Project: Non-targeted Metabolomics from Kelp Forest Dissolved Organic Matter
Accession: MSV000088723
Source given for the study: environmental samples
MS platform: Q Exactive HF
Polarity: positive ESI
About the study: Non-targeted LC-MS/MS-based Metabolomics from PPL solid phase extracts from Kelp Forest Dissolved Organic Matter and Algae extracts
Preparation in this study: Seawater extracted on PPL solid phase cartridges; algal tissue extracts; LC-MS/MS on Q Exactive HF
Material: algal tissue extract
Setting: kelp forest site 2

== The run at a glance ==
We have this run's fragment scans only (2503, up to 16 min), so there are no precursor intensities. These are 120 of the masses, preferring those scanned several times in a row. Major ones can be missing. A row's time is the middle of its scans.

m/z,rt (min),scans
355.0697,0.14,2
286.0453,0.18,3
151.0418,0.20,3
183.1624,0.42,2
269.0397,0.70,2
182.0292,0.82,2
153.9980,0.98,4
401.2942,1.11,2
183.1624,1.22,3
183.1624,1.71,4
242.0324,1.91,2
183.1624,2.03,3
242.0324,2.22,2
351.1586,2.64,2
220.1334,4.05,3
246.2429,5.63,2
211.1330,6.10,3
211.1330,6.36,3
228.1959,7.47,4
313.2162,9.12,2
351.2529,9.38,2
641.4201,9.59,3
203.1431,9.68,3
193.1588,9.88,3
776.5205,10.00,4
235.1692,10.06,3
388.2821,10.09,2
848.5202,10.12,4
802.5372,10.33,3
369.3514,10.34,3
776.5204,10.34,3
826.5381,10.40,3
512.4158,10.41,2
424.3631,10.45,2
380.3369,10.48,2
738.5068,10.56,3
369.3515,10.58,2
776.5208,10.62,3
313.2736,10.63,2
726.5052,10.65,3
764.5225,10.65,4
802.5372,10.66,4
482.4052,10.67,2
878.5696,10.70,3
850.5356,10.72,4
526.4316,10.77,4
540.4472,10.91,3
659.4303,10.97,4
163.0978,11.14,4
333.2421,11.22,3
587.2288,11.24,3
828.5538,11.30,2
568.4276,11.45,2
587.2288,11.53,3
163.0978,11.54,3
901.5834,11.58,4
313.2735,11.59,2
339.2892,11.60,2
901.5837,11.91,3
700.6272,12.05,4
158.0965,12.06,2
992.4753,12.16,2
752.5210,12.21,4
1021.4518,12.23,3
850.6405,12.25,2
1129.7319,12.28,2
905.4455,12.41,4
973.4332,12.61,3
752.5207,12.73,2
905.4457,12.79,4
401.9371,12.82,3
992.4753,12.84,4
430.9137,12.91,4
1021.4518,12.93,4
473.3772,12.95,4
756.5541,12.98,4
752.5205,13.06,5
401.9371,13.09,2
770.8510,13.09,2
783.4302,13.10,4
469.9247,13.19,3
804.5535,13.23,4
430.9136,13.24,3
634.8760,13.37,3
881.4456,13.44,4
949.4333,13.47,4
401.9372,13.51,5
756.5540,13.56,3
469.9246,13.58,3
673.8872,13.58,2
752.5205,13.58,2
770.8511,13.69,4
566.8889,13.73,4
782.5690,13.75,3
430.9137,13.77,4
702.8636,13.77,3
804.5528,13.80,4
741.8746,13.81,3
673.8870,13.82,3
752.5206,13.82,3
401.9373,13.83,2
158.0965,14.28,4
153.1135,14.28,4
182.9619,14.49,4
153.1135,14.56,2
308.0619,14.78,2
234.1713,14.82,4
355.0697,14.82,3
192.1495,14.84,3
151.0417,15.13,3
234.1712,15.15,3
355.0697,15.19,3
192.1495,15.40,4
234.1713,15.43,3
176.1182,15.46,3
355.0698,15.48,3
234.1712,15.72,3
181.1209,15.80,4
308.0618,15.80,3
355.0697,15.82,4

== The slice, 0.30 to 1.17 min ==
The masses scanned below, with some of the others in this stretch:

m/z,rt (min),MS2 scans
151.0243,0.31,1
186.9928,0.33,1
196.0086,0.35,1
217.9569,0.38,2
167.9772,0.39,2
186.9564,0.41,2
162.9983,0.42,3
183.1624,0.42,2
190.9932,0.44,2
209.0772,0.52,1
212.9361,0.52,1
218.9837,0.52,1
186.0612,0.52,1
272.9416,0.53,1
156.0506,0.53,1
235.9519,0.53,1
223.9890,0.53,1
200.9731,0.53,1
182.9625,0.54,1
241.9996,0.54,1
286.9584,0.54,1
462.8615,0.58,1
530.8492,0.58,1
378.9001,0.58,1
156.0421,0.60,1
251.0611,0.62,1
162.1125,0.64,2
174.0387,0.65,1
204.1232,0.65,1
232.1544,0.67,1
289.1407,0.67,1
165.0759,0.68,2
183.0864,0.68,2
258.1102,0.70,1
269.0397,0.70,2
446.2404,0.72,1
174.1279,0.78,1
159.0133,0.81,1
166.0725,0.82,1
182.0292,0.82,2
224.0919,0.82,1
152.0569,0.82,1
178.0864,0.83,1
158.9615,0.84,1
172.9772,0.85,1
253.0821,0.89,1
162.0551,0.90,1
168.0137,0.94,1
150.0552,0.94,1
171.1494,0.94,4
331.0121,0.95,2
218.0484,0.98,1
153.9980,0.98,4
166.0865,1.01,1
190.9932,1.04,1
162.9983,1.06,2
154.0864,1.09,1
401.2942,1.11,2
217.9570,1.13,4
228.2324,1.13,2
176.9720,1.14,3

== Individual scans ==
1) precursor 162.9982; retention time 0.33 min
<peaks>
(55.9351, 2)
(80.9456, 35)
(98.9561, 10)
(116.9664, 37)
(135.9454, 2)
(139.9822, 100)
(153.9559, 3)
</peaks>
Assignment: Likely inorganic or metal-containing ion. Estimated probability 0.80.

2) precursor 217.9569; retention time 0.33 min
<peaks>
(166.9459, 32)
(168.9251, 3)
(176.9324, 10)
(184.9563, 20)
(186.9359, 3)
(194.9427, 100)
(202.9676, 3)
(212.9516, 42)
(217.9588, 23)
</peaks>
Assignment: Likely inorganic or metal-containing ion. Estimated probability 0.80.

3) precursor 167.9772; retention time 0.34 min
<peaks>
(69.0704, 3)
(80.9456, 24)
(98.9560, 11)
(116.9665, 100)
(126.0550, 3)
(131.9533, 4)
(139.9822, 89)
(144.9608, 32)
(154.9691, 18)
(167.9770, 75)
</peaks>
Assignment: Likely inorganic or metal-containing ion. Estimated probability 0.80.

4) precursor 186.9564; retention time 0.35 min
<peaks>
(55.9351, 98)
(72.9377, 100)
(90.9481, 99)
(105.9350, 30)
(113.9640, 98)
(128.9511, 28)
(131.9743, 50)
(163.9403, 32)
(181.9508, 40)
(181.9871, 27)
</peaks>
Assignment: Likely inorganic or metal-containing ion. Estimated probability 0.80.

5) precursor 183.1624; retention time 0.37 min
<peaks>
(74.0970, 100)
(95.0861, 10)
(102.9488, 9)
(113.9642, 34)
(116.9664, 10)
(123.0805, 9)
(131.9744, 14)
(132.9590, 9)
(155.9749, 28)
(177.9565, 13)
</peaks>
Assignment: By mass alone: 74.0970 C4H12N+. No formula scored well. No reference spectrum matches.

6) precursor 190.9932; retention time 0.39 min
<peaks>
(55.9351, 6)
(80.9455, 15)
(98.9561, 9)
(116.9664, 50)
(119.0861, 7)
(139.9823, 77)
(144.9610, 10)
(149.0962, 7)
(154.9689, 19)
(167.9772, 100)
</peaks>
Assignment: Likely inorganic or metal-containing ion. Estimated probability 0.80.

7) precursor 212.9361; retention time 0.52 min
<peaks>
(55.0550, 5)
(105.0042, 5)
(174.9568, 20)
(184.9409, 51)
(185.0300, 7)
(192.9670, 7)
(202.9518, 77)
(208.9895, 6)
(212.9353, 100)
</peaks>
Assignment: Likely inorganic or metal-containing ion. Estimated probability 0.65.

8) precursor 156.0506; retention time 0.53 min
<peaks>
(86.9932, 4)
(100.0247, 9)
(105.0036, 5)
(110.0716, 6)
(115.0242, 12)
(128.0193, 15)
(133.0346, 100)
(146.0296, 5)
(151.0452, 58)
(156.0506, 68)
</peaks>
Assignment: Likely magnesium adduct ion: MgC5H10NO3+. Estimated probability 0.73.

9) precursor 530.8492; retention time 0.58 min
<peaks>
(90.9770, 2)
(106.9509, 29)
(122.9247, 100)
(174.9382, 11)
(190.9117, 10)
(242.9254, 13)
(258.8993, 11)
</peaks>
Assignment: Likely inorganic or metal-containing ion. Estimated probability 0.80.

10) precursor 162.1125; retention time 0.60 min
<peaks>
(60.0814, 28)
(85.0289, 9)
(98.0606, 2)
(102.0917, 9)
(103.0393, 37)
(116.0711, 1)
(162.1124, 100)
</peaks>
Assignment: The ion is C7H16NO3+. Estimated probability 1.00.
Fragment ions:
162.1124 = precursor
103.0393 = C4H7O3+ (loss of C3H9N)
102.0917 = C5H12NO+ (loss of C2H4O2)
98.0606 = C5H8NO+
85.0289 = C4H5O2+
60.0814 = C3H10N+

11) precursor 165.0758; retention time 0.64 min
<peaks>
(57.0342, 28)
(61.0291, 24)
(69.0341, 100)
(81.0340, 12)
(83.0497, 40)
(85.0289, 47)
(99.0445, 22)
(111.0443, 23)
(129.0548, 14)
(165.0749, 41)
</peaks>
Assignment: The ion is C6H13O5+. Estimated probability 1.00.
Fragment ions:
165.0749 = precursor
129.0548 = C6H9O3+ (loss of 2 H2O)
111.0443 = C6H7O2+ (loss of 3 H2O)
99.0445 = C5H7O2+
85.0289 = C4H5O2+
83.0497 = C5H7O+
81.0340 = C5H5O+
69.0341 = C4H5O+
61.0291 = C2H5O2+
57.0342 = C3H5O+

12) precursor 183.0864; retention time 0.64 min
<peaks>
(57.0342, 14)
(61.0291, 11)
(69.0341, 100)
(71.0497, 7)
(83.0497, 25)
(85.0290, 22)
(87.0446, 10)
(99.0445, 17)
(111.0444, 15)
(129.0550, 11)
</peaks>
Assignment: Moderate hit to Mannitol, OCC(O)C(O)C(O)C(O)CO; C6H14O6 as [M+H]+. The formula is firmer than the structure. Stereochemistry is not determined.
Fragment ions:
129.0550 = C6H9O3+ (loss of 3 H2O)
111.0444 = C6H7O2+
99.0445 = C5H7O2+
87.0446 = C4H7O2+
85.0290 = C4H5O2+
83.0497 = C5H7O+
71.0497 = C4H7O+
69.0341 = C4H5O+
61.0291 = C2H5O2+
57.0342 = C3H5O+

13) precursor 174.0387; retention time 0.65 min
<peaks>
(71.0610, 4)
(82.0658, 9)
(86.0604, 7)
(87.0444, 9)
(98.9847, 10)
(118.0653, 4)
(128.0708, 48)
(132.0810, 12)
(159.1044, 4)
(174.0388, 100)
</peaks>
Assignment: The ion is C5H5N5NaO+. Another ion of the same compound would help confirm this.

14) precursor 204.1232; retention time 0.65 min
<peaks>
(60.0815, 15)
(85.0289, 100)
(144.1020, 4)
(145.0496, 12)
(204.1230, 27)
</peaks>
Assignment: The ion is C9H18NO4+. Estimated probability 1.00.
Fragment ions:
204.1230 = precursor
145.0496 = C6H9O4+ (loss of C3H9N)
85.0289 = C4H5O2+
60.0815 = C3H10N+

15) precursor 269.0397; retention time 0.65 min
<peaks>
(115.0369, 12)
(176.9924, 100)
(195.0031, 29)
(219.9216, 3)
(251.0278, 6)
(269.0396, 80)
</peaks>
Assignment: [M+Na]+ of C6H15O8P; best candidate, uncertain: glycero-3-phospho-(1'-glycerol), O=P(O)(OCC(O)CO)OCC(O)CO. Estimated probability 0.51.
Ranked candidates for C6H15O8P [M+Na]+:
glycero-3-phospho-(1'-glycerol), O=P(O)(OCC(O)CO)OCC(O)CO: 0.51
bis(1,3-dihydroxypropan-2-yl) hydrogen phosphate, O=P(O)(OC(CO)CO)OC(CO)CO: 0.07
O=P(O)(OCC(O)CO)OC(CO)CO: 0.04
none of these: 0.38
Fragment ions:
269.0396 = precursor
195.0031 = C3H9NaO6P+ (loss of C3H6O2)
176.9924 = C3H7NaO5P+ (loss of C3H8O3)
115.0369 = C3H8NaO3+

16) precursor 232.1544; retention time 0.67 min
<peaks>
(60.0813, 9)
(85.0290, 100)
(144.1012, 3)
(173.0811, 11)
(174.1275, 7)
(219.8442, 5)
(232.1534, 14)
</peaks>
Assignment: acylcarnitine; CAR 4:0; C11H21NO4; [M+H]+.
Fragment ions:
232.1534 = precursor
173.0811 = C8H13O4+ (loss of C3H9N)
85.0290 = C4H5O2+
60.0813 = C3H10N+

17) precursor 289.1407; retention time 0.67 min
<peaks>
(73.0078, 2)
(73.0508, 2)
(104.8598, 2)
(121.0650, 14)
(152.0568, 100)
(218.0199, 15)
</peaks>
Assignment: By mass alone: 121.0650 C8H9O+. No formula scored well. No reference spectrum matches.

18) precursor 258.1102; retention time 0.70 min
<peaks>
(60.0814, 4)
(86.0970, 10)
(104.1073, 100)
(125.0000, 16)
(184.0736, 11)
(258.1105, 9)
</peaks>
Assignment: Putatively Glycero-3-phosphocholine (C8H21NO6P, [M]+): C[N+](C)(C)CCOP(=O)(O)OCC(O)CO No standard was run, so an isomer is possible.
Fragment ions:
258.1105 = precursor
184.0736 = C5H15NO4P+ (loss of C3H6O2)
125.0000 = C2H6O4P+
104.1073 = C5H14NO+
86.0970 = C5H12N+
60.0814 = C3H10N+

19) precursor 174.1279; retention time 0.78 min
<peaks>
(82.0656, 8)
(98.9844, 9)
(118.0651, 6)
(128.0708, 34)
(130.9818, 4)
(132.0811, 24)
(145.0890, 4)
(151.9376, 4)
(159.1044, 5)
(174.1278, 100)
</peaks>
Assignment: Ion C12H16N+, likely [M+H]+ of C12H15N; structure open.

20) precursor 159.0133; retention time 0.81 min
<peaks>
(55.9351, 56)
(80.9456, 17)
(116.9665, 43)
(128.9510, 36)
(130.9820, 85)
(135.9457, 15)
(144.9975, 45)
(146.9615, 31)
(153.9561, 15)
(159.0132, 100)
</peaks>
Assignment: Likely inorganic or metal-containing ion. Estimated probability 0.80.

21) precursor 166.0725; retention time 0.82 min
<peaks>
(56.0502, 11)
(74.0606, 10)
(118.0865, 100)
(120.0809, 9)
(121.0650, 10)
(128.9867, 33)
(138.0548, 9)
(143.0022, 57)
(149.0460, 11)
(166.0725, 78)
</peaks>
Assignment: Best ion formula, uncertain: C6H8N5O+. This spectrum alone may not be enough to confirm it.

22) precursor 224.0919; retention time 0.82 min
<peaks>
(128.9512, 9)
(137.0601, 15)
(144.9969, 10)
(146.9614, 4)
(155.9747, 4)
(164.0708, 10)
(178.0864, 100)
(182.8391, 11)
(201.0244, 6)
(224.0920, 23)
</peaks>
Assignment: Best ion formula, uncertain: C11H14NO4+. This spectrum alone may not be enough to confirm it. Estimated probability 0.84.
Ranked candidates for C11H13NO4 [M+H]+:
CC1(C(=O)O)NCCc2cc(O)c(O)cc21: 0.35
CC1NC(C(=O)O)Cc2cc(O)c(O)cc21: 0.10
none of these: 0.55
Fragment ions:
224.0920 = precursor
178.0864 = C10H12NO2+ (loss of CH2O2)
164.0708 = C9H10NO2+ (loss of C2H4O2)
137.0601 = C8H9O2+ (loss of C3H5NO2)

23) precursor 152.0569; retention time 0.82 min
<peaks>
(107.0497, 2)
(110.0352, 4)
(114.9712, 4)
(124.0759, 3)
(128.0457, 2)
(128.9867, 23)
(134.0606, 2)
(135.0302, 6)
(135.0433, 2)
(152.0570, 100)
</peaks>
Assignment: The ion is C5H6N5O+.

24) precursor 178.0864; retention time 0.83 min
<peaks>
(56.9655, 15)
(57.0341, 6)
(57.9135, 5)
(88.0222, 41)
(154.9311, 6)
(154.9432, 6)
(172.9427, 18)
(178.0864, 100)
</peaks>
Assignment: Best ion formula, uncertain: C10H12NO2+.

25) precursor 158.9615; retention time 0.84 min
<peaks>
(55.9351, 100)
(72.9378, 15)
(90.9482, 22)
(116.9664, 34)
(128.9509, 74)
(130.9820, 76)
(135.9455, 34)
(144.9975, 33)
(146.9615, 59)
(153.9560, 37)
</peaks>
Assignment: Likely salt cluster ion. Estimated probability 0.80.

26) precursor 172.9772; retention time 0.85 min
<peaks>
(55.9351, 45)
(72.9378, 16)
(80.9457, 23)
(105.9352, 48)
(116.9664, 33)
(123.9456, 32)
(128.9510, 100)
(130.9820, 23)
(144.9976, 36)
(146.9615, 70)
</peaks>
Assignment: Likely inorganic or metal-containing ion. Estimated probability 0.80.

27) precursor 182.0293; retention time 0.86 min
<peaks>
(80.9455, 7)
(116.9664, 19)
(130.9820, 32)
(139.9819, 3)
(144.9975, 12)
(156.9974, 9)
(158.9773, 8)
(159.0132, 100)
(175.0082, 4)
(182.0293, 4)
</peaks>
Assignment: Likely inorganic or metal-containing ion. A better scan would help confirm this. Estimated probability 0.78.

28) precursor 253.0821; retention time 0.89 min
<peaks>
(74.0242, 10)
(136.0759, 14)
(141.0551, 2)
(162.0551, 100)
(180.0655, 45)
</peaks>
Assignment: Ion C11H13N2O5+, likely [M+H]+ of C11H12N2O5; structure open. Estimated probability 0.73.
Ranked candidates for C11H12N2O5 [M+H]+:
5-Hydroxy-N-formylkynurenine, NC(CC(=O)c1cc(O)ccc1NC=O)C(=O)O: 0.22
none of these: 0.78
Fragment ions:
180.0655 = C9H10NO3+ (loss of C2H3NO2)
162.0551 = C9H8NO2+ (loss of C2H5NO3)
136.0759 = C8H10NO+
74.0242 = C2H4NO2+

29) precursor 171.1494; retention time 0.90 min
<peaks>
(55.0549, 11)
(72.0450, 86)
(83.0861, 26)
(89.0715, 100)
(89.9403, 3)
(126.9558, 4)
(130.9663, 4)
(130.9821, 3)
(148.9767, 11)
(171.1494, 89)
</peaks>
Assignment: Ion C9H19N2O+, likely [M+H]+ of C9H18N2O; structure open. Estimated probability 0.89.
Ranked candidates for C9H18N2O [M+H]+:
3-Cyclohexyl-1,1-dimethylurea, CN(C)C(=O)NC1CCCCC1: 0.14
none of these: 0.86
Fragment ions:
171.1494 = precursor
89.0715 = C3H9N2O+ (loss of C6H10)
83.0861 = C6H11+ (loss of C3H8N2O)
72.0450 = C3H6NO+ (loss of C6H13N)
55.0549 = C4H7+

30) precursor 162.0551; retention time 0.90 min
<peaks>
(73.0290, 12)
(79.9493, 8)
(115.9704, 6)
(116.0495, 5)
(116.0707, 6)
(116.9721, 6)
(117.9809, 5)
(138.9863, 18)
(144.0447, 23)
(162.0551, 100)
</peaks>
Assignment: Ion C9H8NO2+, likely [M+H]+ of C9H7NO2; structure open.

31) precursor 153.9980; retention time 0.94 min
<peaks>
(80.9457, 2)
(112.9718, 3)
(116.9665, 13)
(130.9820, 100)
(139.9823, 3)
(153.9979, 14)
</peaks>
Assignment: Likely inorganic or metal-containing ion. Estimated probability 0.80.

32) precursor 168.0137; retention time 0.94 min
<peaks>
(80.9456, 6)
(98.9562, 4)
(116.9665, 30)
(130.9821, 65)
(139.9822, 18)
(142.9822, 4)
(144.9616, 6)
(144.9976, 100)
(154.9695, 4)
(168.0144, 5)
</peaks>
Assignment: Likely inorganic or metal-containing ion. Estimated probability 0.80.

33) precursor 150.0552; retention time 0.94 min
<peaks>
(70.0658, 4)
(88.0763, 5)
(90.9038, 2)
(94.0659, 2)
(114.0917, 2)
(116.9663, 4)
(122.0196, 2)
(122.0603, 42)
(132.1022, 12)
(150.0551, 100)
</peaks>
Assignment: The ion is C8H8NO2+. Estimated probability 0.99.
Ranked candidates for C8H7NO2 [M+H]+:
3H-indole-2,3-diol, OC1=Nc2ccccc2C1O: 0.23
5-Hydroxyoxindole, O=C1Cc2cc(O)ccc2N1: 0.07
2H-1,4-Benzoxazin-3(4H)-one, O=C1COc2ccccc2N1: 0.03
none of these: 0.67
Fragment ions:
150.0551 = precursor
122.0603 = C7H8NO+ (loss of CO)
94.0659 = C6H8N+ (loss of C2O2)

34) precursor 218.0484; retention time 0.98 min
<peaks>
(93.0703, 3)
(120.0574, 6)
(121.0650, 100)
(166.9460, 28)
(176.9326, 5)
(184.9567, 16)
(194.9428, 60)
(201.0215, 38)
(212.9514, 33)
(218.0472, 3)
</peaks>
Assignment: The ion is C8H12NO4S+. Estimated probability 0.99.
Fragment ions:
218.0472 = precursor
201.0215 = C8H9O4S+ (loss of NH3)
121.0650 = C8H9O+ (loss of H3NO3S)

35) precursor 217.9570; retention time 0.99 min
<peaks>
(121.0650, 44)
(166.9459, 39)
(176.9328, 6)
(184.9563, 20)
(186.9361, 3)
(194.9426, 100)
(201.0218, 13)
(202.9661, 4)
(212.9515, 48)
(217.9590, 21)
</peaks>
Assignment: Likely inorganic or metal-containing ion. Estimated probability 0.80.

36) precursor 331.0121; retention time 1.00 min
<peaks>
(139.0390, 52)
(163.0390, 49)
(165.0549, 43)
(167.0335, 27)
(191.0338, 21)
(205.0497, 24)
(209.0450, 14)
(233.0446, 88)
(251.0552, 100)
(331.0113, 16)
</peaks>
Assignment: Ion C12H11O9S+, likely [M+H]+ of C12H10O9S; structure open. Estimated probability 0.98.
Ranked candidates for C12H10O9S [M+H]+:
O=S(=O)(O)Oc1cc(O)c(-c2c(O)cc(O)cc2O)c(O)c1: 0.41
O=S(=O)(O)Oc1cc(O)cc(O)c1-c1c(O)cc(O)cc1O (in silico): 0.08
none of these: 0.51
Fragment ions:
331.0113 = precursor
251.0552 = C12H11O6+ (loss of SO3)
233.0446 = C12H9O5+ (loss of H2O4S)
209.0450 = C10H9O5+
205.0497 = C11H9O4+
191.0338 = C10H7O4+
167.0335 = C8H7O4+
165.0549 = C9H9O3+
163.0390 = C9H7O3+
139.0390 = C7H7O3+

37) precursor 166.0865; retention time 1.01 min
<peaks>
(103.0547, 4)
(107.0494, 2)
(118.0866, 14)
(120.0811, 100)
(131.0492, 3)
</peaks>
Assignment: [M+H]+ of C9H11NO2: Phenylalanine, NC(Cc1ccccc1)C(=O)O. Estimated probability 0.91.
Ranked candidates for C9H11NO2 [M+H]+:
Phenylalanine, NC(Cc1ccccc1)C(=O)O: 0.91
none of these: 0.09
Fragment ions:
120.0811 = C8H10N+ phenylalanine immonium

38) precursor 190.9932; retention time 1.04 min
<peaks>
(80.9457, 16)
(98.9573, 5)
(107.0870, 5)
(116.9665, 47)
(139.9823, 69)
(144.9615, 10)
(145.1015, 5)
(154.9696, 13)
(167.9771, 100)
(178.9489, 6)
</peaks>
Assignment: Likely inorganic or metal-containing ion. Estimated probability 0.80.

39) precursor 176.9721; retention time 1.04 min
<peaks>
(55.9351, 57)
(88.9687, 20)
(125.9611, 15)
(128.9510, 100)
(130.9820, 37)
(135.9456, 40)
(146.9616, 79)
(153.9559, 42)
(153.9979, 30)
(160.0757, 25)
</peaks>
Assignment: Likely inorganic or metal-containing ion. Estimated probability 0.80.

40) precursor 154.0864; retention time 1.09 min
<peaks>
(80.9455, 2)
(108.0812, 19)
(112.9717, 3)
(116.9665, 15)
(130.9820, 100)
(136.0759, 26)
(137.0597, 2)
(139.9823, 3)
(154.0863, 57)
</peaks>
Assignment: The ion is C8H12NO2+. A better scan would help confirm this.

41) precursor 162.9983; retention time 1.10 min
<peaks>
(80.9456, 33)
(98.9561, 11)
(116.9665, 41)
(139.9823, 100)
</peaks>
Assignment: Likely inorganic or metal-containing ion. Estimated probability 0.80.

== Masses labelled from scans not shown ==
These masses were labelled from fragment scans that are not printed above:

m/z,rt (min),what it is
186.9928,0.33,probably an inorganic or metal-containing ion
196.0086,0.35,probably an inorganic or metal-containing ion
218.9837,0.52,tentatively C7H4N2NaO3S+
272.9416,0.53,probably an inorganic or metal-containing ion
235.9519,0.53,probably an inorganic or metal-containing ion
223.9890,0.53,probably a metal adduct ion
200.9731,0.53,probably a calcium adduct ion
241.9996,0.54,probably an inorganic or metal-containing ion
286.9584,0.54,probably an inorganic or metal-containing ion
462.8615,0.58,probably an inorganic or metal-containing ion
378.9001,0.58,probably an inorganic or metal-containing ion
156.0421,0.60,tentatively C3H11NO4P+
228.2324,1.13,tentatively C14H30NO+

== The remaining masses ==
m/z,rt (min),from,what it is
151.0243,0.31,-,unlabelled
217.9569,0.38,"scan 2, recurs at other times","probably an inorganic or metal-containing ion (perhaps background, or a peak's tail)"
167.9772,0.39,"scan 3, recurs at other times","probably an inorganic or metal-containing ion (perhaps background, or a peak's tail)"
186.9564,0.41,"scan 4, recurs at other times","probably an inorganic or metal-containing ion (perhaps background, or a peak's tail)"
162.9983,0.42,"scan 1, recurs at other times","probably an inorganic or metal-containing ion (perhaps background, or a peak's tail)"
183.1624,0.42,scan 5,unlabelled
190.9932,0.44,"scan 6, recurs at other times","probably an inorganic or metal-containing ion (perhaps background, or a peak's tail)"
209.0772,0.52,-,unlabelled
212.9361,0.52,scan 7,probably an inorganic or metal-containing ion
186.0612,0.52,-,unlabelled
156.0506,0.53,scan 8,probably a magnesium adduct ion
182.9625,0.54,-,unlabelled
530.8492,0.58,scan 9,probably an inorganic or metal-containing ion
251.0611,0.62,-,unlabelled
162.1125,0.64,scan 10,C7H16NO3+
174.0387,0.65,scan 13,probably C5H5N5NaO+
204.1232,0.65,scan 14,C9H18NO4+
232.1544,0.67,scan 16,"CAR 4:0, C11H21NO4 [M+H]+"
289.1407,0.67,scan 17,unlabelled
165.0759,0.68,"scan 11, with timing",probably [M+H-H2O]+ of the molecule that gives 183.0864 (tentatively Mannitol or an isomer)
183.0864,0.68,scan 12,"tentatively Mannitol or an isomer, C6H14O6 [M+H]+"
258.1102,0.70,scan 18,"putatively Glycero-3-phosphocholine, C8H21NO6P [M]+"
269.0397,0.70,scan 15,"tentatively glycero-3-phospho-(1'-glycerol), C6H15O8P [M+Na]+"
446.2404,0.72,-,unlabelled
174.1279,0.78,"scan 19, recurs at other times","probably C12H15N [M+H]+ (perhaps background, or a peak's tail)"
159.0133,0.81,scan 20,probably an inorganic or metal-containing ion
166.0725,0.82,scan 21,tentatively C6H8N5O+
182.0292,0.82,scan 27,probably an inorganic or metal-containing ion
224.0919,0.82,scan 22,tentatively C11H14NO4+
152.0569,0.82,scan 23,probably C5H6N5O+
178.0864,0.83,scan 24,tentatively C10H12NO2+
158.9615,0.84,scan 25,probably a salt cluster ion
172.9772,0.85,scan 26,probably an inorganic or metal-containing ion
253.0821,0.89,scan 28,probably C11H12N2O5 [M+H]+
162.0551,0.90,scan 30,probably C9H7NO2 [M+H]+
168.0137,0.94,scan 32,probably an inorganic or metal-containing ion
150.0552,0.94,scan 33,C8H8NO2+
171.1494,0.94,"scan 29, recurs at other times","probably C9H18N2O [M+H]+ (perhaps background, or a peak's tail)"
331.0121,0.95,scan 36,probably C12H10O9S [M+H]+
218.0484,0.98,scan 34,C8H12NO4S+
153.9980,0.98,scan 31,probably an inorganic or metal-containing ion
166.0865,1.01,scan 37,"Phenylalanine, C9H11NO2 [M+H]+"
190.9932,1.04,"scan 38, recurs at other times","probably an inorganic or metal-containing ion (perhaps background, or a peak's tail)"
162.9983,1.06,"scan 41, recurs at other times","probably an inorganic or metal-containing ion (perhaps background, or a peak's tail)"
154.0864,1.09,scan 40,probably C8H12NO2+
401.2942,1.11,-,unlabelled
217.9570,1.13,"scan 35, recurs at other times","probably an inorganic or metal-containing ion (perhaps background, or a peak's tail)"
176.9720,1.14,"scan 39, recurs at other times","probably an inorganic or metal-containing ion (perhaps background, or a peak's tail)"

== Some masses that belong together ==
- At 0.68 min, 2 masses probably come from one molecule, tentatively Mannitol or an isomer (C6H14O6): 183.0864 [M+H]+ and 165.0759 [M+H-H2O]+.